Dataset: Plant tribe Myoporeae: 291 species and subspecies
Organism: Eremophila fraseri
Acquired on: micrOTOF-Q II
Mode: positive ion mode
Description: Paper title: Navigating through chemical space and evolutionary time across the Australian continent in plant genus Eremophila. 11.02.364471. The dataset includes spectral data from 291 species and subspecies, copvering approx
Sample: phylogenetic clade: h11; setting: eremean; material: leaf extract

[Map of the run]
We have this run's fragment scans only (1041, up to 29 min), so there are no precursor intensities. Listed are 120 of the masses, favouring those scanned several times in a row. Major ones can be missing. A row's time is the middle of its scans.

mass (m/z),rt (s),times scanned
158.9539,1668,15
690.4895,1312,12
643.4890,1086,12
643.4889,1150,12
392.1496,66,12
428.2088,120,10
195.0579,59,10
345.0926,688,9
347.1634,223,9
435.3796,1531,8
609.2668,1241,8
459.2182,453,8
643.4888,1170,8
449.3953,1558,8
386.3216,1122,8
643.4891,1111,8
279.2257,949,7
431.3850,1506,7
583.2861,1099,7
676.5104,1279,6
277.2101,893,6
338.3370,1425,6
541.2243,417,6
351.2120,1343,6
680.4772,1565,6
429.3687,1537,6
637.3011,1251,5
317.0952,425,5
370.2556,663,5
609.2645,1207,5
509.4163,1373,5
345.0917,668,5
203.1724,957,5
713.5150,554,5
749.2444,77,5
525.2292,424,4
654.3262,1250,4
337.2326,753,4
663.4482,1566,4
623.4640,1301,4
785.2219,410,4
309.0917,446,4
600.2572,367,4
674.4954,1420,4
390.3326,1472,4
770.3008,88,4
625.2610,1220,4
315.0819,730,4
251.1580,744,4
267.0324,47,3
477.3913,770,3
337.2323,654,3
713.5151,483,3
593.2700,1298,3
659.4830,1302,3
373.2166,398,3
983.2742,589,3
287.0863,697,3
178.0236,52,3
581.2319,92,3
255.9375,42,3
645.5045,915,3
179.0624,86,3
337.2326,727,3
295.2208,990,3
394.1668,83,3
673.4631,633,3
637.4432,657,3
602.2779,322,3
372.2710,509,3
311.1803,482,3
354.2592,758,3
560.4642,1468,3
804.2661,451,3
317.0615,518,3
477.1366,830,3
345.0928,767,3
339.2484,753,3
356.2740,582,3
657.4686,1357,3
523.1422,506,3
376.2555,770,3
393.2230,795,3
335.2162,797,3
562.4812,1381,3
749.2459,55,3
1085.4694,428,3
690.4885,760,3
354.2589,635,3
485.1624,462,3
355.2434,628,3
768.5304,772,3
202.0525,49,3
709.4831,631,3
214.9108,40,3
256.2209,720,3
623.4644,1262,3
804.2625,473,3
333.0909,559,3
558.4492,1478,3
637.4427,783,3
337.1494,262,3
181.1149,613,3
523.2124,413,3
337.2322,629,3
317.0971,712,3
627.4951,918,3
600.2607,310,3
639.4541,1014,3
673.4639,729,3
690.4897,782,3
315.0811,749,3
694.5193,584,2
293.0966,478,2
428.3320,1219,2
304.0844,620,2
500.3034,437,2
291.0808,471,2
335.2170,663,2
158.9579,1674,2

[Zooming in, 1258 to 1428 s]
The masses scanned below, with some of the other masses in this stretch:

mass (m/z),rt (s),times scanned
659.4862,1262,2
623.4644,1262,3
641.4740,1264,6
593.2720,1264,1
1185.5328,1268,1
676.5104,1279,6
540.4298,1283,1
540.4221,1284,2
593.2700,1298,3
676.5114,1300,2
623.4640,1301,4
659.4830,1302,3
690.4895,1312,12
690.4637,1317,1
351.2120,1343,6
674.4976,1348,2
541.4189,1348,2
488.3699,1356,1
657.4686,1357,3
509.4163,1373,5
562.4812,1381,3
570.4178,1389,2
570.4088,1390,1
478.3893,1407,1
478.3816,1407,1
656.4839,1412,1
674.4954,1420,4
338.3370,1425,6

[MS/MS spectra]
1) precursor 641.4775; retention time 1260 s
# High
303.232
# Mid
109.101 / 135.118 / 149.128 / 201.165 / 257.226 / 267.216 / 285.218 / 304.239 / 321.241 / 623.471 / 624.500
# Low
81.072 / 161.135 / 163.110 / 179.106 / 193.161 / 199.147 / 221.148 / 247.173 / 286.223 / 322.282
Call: Ion formula C40H65O6+; adduct and structure open.
Peak formulas, by exact mass:
m/z 109.101 C8H13+
m/z 135.118 C10H15+
m/z 163.110 C11H15O+
m/z 179.106 C11H15O2+
m/z 199.147 C15H19+
m/z 201.165 C15H21+
m/z 257.226 C19H29+
m/z 285.218 C20H29O+
m/z 303.232 C20H31O2+
m/z 321.241 C20H33O3+
m/z 623.471 C40H63O5+ (loss of H2O)

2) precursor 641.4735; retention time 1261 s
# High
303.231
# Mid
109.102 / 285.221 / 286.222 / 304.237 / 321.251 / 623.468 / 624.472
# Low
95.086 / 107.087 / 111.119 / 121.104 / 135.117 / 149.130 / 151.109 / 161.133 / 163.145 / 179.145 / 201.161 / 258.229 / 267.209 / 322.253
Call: Best ion formula, uncertain: C40H65O6+.
Peak formulas, by exact mass:
m/z 95.086 C7H11+
m/z 107.087 C8H11+
m/z 109.102 C8H13+
m/z 135.117 C10H15+
m/z 161.133 C12H17+
m/z 179.145 C12H19O+
m/z 201.161 C15H21+
m/z 267.209 C20H27+
m/z 285.221 C20H29O+
m/z 303.231 C20H31O2+
m/z 623.468 C40H63O5+ (loss of H2O)

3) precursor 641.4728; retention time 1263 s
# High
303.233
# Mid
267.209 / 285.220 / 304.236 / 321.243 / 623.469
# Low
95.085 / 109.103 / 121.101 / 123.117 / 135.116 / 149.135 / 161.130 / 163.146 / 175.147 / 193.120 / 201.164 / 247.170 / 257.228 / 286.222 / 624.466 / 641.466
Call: Best ion formula, uncertain: C40H65O6+. This scan alone may not settle the call.
Peak formulas, by exact mass:
m/z 109.103 C8H13+
m/z 123.117 C9H15+
m/z 135.116 C10H15+
m/z 175.147 C13H19+
m/z 193.120 C12H17O2+
m/z 201.164 C15H21+
m/z 257.228 C19H29+
m/z 267.209 C20H27+
m/z 285.220 C20H29O+
m/z 303.233 C20H31O2+
m/z 321.243 C20H33O3+
m/z 623.469 C40H63O5+ (loss of H2O)

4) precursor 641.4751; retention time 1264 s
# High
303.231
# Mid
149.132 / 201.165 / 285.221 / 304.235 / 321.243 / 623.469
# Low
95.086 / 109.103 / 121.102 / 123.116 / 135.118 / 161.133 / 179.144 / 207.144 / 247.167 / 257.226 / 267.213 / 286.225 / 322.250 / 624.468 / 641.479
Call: Ion formula C40H65O6+; adduct and structure open. This scan alone may not settle the call.
Peak formulas, by exact mass:
m/z 95.086 C7H11+
m/z 121.102 C9H13+
m/z 123.116 C9H15+
m/z 135.118 C10H15+
m/z 149.132 C11H17+
m/z 179.144 C12H19O+
m/z 201.165 C15H21+
m/z 257.226 C19H29+
m/z 267.213 C20H27+
m/z 285.221 C20H29O+
m/z 303.231 C20H31O2+
m/z 321.243 C20H33O3+
m/z 623.469 C40H63O5+ (loss of H2O)
m/z 641.479 C40H65O6+ precursor

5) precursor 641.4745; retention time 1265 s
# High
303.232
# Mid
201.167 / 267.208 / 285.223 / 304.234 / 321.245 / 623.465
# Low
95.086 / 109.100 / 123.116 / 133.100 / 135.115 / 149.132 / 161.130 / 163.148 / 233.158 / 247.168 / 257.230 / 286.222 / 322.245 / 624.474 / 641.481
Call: Ion formula C40H65O6+; adduct and structure open. This scan alone may not settle the call.
Peak formulas, by exact mass:
m/z 95.086 C7H11+
m/z 109.100 C8H13+
m/z 123.116 C9H15+
m/z 135.115 C10H15+
m/z 149.132 C11H17+
m/z 163.148 C12H19+
m/z 247.168 C16H23O2+
m/z 267.208 C20H27+
m/z 285.223 C20H29O+
m/z 303.232 C20H31O2+
m/z 321.245 C20H33O3+
m/z 623.465 C40H63O5+ (loss of H2O)
m/z 641.481 C40H65O6+ precursor

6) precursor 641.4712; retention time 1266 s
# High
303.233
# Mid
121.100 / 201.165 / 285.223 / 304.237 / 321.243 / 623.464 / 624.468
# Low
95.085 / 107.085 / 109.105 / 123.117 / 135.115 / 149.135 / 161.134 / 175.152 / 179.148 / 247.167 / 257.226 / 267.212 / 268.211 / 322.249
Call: Best ion formula, uncertain: C40H65O6+. This scan alone may not settle the call.
Peak formulas, by exact mass:
m/z 95.085 C7H11+
m/z 107.085 C8H11+
m/z 121.100 C9H13+
m/z 161.134 C12H17+
m/z 201.165 C15H21+
m/z 247.167 C16H23O2+
m/z 257.226 C19H29+
m/z 267.212 C20H27+
m/z 285.223 C20H29O+
m/z 303.233 C20H31O2+
m/z 321.243 C20H33O3+
m/z 623.464 C40H63O5+ (loss of H2O)

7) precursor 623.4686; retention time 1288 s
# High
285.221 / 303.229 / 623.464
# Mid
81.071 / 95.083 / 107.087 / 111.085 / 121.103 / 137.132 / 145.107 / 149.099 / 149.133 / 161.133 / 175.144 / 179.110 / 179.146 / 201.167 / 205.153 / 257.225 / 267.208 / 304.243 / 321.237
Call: Best ion formula, uncertain: C40H63O5+.
Peak formulas, by exact mass:
m/z 81.071 C6H9+
m/z 107.087 C8H11+
m/z 121.103 C9H13+
m/z 137.132 C10H17+
m/z 149.133 C11H17+
m/z 161.133 C12H17+
m/z 257.225 C19H29+
m/z 267.208 C20H27+
m/z 285.221 C20H29O+
m/z 303.229 C20H31O2+
m/z 623.464 C40H63O5+ precursor

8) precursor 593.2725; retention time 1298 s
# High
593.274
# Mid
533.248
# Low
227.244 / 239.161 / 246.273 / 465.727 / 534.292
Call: Best ion formula, uncertain: C32H42NaO9+. This scan alone may not settle the call.
Peak formulas, by exact mass:
m/z 533.248 C30H38NaO7+ (loss of C2H4O2)
m/z 593.274 C32H42NaO9+ precursor

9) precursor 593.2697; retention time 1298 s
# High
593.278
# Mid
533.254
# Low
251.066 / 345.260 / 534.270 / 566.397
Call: Best ion formula, uncertain: C32H42NaO9+. This scan alone may not settle the call.
Peak formulas, by exact mass:
m/z 251.066 C14H12NaO3+
m/z 593.278 C32H42NaO9+ precursor

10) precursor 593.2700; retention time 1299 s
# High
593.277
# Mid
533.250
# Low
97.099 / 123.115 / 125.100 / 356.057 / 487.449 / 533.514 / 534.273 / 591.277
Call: Best ion formula, uncertain: C32H42NaO9+. This scan alone may not settle the call.

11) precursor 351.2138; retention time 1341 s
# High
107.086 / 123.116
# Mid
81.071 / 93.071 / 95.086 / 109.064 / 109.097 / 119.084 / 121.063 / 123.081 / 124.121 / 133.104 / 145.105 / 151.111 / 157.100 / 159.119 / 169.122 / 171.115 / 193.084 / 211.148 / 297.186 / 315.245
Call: Best ion formula, uncertain: C20H31O5+.
Peak formulas, by exact mass:
m/z 81.071 C6H9+
m/z 93.071 C7H9+
m/z 95.086 C7H11+
m/z 107.086 C8H11+
m/z 109.064 C7H9O+
m/z 119.084 C9H11+
m/z 121.063 C8H9O+
m/z 123.081 C8H11O+
m/z 123.116 C9H15+
m/z 151.111 C10H15O+
m/z 157.100 C12H13+
m/z 169.122 C10H17O2+
m/z 171.115 C13H15+
m/z 193.084 C11H13O3+
m/z 297.186 C20H25O2+ (loss of 3 H2O)

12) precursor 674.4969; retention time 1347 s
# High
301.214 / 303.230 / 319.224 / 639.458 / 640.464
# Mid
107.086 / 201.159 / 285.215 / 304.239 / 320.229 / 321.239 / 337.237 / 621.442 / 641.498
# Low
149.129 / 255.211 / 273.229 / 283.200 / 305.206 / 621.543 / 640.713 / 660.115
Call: Best ion formula, uncertain: C40H68NO7+.
Peak formulas, by exact mass:
m/z 107.086 C8H11+
m/z 255.211 C19H27+
m/z 301.214 C20H29O2+
m/z 303.230 C20H31O2+
m/z 319.224 C20H31O3+
m/z 321.239 C20H33O3+
m/z 337.237 C20H33O4+
m/z 639.458 C40H63O6+ (loss of H2O + NH3)
m/z 640.464 C39H62NO6+

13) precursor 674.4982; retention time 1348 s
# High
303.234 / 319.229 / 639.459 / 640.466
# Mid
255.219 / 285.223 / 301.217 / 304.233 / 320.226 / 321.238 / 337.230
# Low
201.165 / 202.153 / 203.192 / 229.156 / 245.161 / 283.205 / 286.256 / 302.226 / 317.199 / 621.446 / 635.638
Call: Best ion formula, uncertain: C40H68NO7+.
Peak formulas, by exact mass:
m/z 201.165 C15H21+
m/z 229.156 C16H21O+
m/z 283.205 C20H27O+
m/z 285.223 C20H29O+
m/z 286.256 C20H32N+
m/z 301.217 C20H29O2+
m/z 303.234 C20H31O2+
m/z 321.238 C20H33O3+
m/z 621.446 C40H61O5+ (loss of 2 H2O + NH3)
m/z 639.459 C40H63O6+ (loss of H2O + NH3)

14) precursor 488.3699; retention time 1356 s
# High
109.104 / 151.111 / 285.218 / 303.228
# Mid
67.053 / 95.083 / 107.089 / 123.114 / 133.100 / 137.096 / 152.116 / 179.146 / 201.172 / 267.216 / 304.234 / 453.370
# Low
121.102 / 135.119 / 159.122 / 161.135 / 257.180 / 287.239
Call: Best ion formula, uncertain: C30H50NO4+.
Peak formulas, by exact mass:
m/z 67.053 C5H7+
m/z 121.102 C9H13+
m/z 133.100 C10H13+
m/z 137.096 C9H13O+
m/z 151.111 C10H15O+
m/z 285.218 C20H29O+
m/z 287.239 C20H31O+

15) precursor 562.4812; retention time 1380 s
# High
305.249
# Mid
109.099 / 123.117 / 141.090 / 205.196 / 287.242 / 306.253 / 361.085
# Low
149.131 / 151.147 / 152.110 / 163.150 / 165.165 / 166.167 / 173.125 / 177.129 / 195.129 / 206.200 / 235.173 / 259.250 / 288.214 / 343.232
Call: Best ion formula, uncertain: C35H64NO4+.
Peak formulas, by exact mass:
m/z 123.117 C9H15+
m/z 141.090 C8H13O2+
m/z 149.131 C11H17+
m/z 151.147 C11H19+
m/z 165.165 C12H21+
m/z 205.196 C15H25+
m/z 288.214 C15H30NO4+
m/z 305.249 C20H33O2+

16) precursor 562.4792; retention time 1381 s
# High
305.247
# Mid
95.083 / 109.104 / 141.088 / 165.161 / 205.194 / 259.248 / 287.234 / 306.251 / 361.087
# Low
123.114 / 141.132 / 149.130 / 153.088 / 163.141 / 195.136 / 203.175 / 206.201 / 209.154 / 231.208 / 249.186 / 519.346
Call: Best ion formula, uncertain: C35H64NO4+. This scan alone may not settle the call.
Peak formulas, by exact mass:
m/z 195.136 C12H19O2+
m/z 205.194 C15H25+
m/z 209.154 C13H21O2+
m/z 231.208 C17H27+
m/z 249.186 C16H25O2+
m/z 287.234 C20H31O+
m/z 305.247 C20H33O2+

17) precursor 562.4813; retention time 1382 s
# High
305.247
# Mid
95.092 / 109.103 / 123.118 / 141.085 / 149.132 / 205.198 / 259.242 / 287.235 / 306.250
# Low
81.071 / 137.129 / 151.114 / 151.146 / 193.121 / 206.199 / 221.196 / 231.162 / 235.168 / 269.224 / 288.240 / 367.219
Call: Best ion formula, uncertain: C35H64NO4+. This scan alone may not settle the call.
Peak formulas, by exact mass:
m/z 81.071 C6H9+
m/z 109.103 C8H13+
m/z 123.118 C9H15+
m/z 149.132 C11H17+
m/z 193.121 C12H17O2+
m/z 235.168 C15H23O2+
m/z 259.242 C19H31+
m/z 269.224 C20H29+
m/z 287.235 C20H31O+
m/z 305.247 C20H33O2+

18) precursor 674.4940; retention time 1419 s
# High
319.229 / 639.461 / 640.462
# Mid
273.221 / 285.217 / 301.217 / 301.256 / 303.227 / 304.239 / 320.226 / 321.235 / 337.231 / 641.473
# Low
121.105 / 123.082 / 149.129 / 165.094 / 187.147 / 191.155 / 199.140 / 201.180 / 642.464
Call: Best ion formula, uncertain: C40H68NO7+.
Peak formulas, by exact mass:
m/z 187.147 C14H19+
m/z 273.221 C19H29O+
m/z 301.217 C20H29O2+
m/z 319.229 C20H31O3+
m/z 639.461 C40H63O6+ (loss of H2O + NH3)

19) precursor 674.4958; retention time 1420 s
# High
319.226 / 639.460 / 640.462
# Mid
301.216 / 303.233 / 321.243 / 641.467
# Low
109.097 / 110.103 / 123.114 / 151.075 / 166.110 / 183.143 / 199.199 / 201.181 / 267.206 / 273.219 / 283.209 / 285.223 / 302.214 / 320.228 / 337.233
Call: Best ion formula, uncertain: C40H68NO7+.
Peak formulas, by exact mass:
m/z 273.219 C19H29O+
m/z 285.223 C20H29O+
m/z 301.216 C20H29O2+
m/z 303.233 C20H31O2+
m/z 319.226 C20H31O3+
m/z 321.243 C20H33O3+
m/z 639.460 C40H63O6+ (loss of H2O + NH3)

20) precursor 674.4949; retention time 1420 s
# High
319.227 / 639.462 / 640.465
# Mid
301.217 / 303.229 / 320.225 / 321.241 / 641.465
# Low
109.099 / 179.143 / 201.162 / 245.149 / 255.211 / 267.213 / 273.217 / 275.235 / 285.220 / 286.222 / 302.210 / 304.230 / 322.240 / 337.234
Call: Best ion formula, uncertain: C40H68NO7+.
Peak formulas, by exact mass:
m/z 201.162 C15H21+
m/z 267.213 C20H27+
m/z 285.220 C20H29O+
m/z 301.217 C20H29O2+
m/z 302.210 C19H28NO2+
m/z 303.229 C20H31O2+
m/z 319.227 C20H31O3+
m/z 320.225 C19H30NO3+
m/z 321.241 C20H33O3+
m/z 639.462 C40H63O6+ (loss of H2O + NH3)

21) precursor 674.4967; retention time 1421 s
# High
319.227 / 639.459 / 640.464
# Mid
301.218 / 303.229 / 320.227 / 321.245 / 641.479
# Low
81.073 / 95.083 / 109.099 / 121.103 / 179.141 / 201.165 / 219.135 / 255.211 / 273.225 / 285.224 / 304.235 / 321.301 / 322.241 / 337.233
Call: Best ion formula, uncertain: C40H68NO7+.
Peak formulas, by exact mass:
m/z 109.099 C8H13+
m/z 285.224 C20H29O+
m/z 301.218 C20H29O2+
m/z 303.229 C20H31O2+
m/z 319.227 C20H31O3+
m/z 639.459 C40H63O6+ (loss of H2O + NH3)

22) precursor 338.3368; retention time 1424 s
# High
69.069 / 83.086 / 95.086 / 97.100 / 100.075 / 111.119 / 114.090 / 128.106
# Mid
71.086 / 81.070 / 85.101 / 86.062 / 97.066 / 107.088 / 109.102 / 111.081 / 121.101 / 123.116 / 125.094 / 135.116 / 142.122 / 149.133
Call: Best ion formula, uncertain: C22H44NO+.
Peak formulas, by exact mass:
m/z 69.069 C5H9+
m/z 71.086 C5H11+
m/z 81.070 C6H9+
m/z 83.086 C6H11+
m/z 85.101 C6H13+
m/z 86.062 C4H8NO+
m/z 95.086 C7H11+
m/z 97.066 C6H9O+
m/z 97.100 C7H13+
m/z 100.075 C5H10NO+
m/z 109.102 C8H13+
m/z 111.081 C7H11O+
m/z 111.119 C8H15+
m/z 114.090 C6H12NO+
m/z 121.101 C9H13+
m/z 123.116 C9H15+
m/z 125.094 C8H13O+
m/z 128.106 C7H14NO+
m/z 135.116 C10H15+
m/z 142.122 C8H16NO+
m/z 149.133 C11H17+

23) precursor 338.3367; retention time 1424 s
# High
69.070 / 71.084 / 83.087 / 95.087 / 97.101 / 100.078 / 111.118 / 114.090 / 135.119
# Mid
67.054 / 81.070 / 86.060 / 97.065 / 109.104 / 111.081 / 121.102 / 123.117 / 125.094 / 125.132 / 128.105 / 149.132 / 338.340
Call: Best ion formula, uncertain: C22H44NO+.
Peak formulas, by exact mass:
m/z 67.054 C5H7+
m/z 69.070 C5H9+
m/z 71.084 C5H11+
m/z 81.070 C6H9+
m/z 83.087 C6H11+
m/z 86.060 C4H8NO+
m/z 95.087 C7H11+
m/z 97.065 C6H9O+
m/z 97.101 C7H13+
m/z 111.081 C7H11O+
m/z 111.118 C8H15+
m/z 114.090 C6H12NO+
m/z 121.102 C9H13+
m/z 123.117 C9H15+
m/z 125.094 C8H13O+
m/z 125.132 C9H17+
m/z 135.119 C10H15+
m/z 149.132 C11H17+
m/z 338.340 C22H44NO+ precursor

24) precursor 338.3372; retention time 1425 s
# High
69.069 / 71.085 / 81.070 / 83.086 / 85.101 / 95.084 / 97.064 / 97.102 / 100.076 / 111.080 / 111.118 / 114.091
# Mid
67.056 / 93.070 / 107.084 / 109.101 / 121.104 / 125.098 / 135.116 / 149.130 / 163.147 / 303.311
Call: C22H44NO+; most likely C22H43NO as [M+H]+. No structure assigned. Likely class: Fatty Acyls.
Peak formulas, by exact mass:
m/z 67.056 C5H7+
m/z 69.069 C5H9+
m/z 71.085 C5H11+
m/z 81.070 C6H9+
m/z 83.086 C6H11+
m/z 85.101 C6H13+
m/z 93.070 C7H9+
m/z 95.084 C7H11+
m/z 97.064 C6H9O+
m/z 97.102 C7H13+
m/z 100.076 C5H10NO+
m/z 107.084 C8H11+
m/z 109.101 C8H13+
m/z 111.080 C7H11O+
m/z 111.118 C8H15+
m/z 114.091 C6H12NO+
m/z 125.098 C8H13O+
m/z 135.116 C10H15+
m/z 163.147 C12H19+

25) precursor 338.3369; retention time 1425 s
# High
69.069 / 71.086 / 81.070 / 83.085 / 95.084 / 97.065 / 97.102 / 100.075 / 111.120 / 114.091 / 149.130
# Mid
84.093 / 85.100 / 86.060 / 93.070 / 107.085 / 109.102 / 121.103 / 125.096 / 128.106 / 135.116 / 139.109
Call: Best ion formula, uncertain: C22H44NO+.
Peak formulas, by exact mass:
m/z 69.069 C5H9+
m/z 71.086 C5H11+
m/z 81.070 C6H9+
m/z 83.085 C6H11+
m/z 85.100 C6H13+
m/z 86.060 C4H8NO+
m/z 93.070 C7H9+
m/z 95.084 C7H11+
m/z 97.065 C6H9O+
m/z 97.102 C7H13+
m/z 100.075 C5H10NO+
m/z 107.085 C8H11+
m/z 109.102 C8H13+
m/z 114.091 C6H12NO+
m/z 125.096 C8H13O+
m/z 128.106 C7H14NO+
m/z 135.116 C10H15+

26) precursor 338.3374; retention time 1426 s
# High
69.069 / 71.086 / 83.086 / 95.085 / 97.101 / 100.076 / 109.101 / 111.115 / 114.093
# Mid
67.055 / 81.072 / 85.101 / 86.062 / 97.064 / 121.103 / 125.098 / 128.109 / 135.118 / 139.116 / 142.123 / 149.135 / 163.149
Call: Best ion formula, uncertain: C22H44NO+.
Peak formulas, by exact mass:
m/z 67.055 C5H7+
m/z 69.069 C5H9+
m/z 71.086 C5H11+
m/z 81.072 C6H9+
m/z 83.086 C6H11+
m/z 85.101 C6H13+
m/z 95.085 C7H11+
m/z 97.064 C6H9O+
m/z 97.101 C7H13+
m/z 100.076 C5H10NO+
m/z 109.101 C8H13+
m/z 111.115 C8H15+
m/z 121.103 C9H13+
m/z 125.098 C8H13O+
m/z 135.118 C10H15+
m/z 142.123 C8H16NO+
m/z 163.149 C12H19+

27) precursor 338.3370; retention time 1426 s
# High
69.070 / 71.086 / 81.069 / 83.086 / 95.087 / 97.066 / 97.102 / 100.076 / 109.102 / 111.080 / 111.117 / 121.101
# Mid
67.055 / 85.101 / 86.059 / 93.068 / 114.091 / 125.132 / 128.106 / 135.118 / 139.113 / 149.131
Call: Best ion formula, uncertain: C22H44NO+.
Peak formulas, by exact mass:
m/z 67.055 C5H7+
m/z 69.070 C5H9+
m/z 71.086 C5H11+
m/z 81.069 C6H9+
m/z 83.086 C6H11+
m/z 85.101 C6H13+
m/z 86.059 C4H8NO+
m/z 93.068 C7H9+
m/z 95.087 C7H11+
m/z 97.066 C6H9O+
m/z 97.102 C7H13+
m/z 100.076 C5H10NO+
m/z 109.102 C8H13+
m/z 111.080 C7H11O+
m/z 111.117 C8H15+
m/z 114.091 C6H12NO+
m/z 121.101 C9H13+
m/z 125.132 C9H17+
m/z 128.106 C7H14NO+
m/z 135.118 C10H15+
m/z 139.113 C9H15O+
m/z 149.131 C11H17+

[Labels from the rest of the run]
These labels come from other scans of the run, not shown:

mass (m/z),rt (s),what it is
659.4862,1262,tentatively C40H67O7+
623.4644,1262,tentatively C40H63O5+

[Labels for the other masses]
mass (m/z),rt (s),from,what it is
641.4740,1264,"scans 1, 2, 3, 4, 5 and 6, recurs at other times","C40H65O6+ (perhaps background, or a peak's tail)"
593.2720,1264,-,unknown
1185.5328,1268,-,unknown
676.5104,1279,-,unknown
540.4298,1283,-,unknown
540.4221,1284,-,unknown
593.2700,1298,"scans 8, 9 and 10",tentatively C32H42NaO9+
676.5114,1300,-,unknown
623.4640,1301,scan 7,tentatively C40H63O5+
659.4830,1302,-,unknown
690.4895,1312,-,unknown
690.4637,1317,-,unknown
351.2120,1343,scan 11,tentatively C20H31O5+
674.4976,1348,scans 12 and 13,tentatively C40H68NO7+
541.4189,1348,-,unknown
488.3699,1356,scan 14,tentatively C30H50NO4+
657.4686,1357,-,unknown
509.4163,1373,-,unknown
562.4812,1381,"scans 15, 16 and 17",tentatively C35H64NO4+
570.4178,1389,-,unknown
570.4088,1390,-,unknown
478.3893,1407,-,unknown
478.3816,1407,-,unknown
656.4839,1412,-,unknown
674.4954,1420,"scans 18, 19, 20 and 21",tentatively C40H68NO7+
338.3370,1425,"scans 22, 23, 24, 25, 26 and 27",probably C22H43NO [M+H]+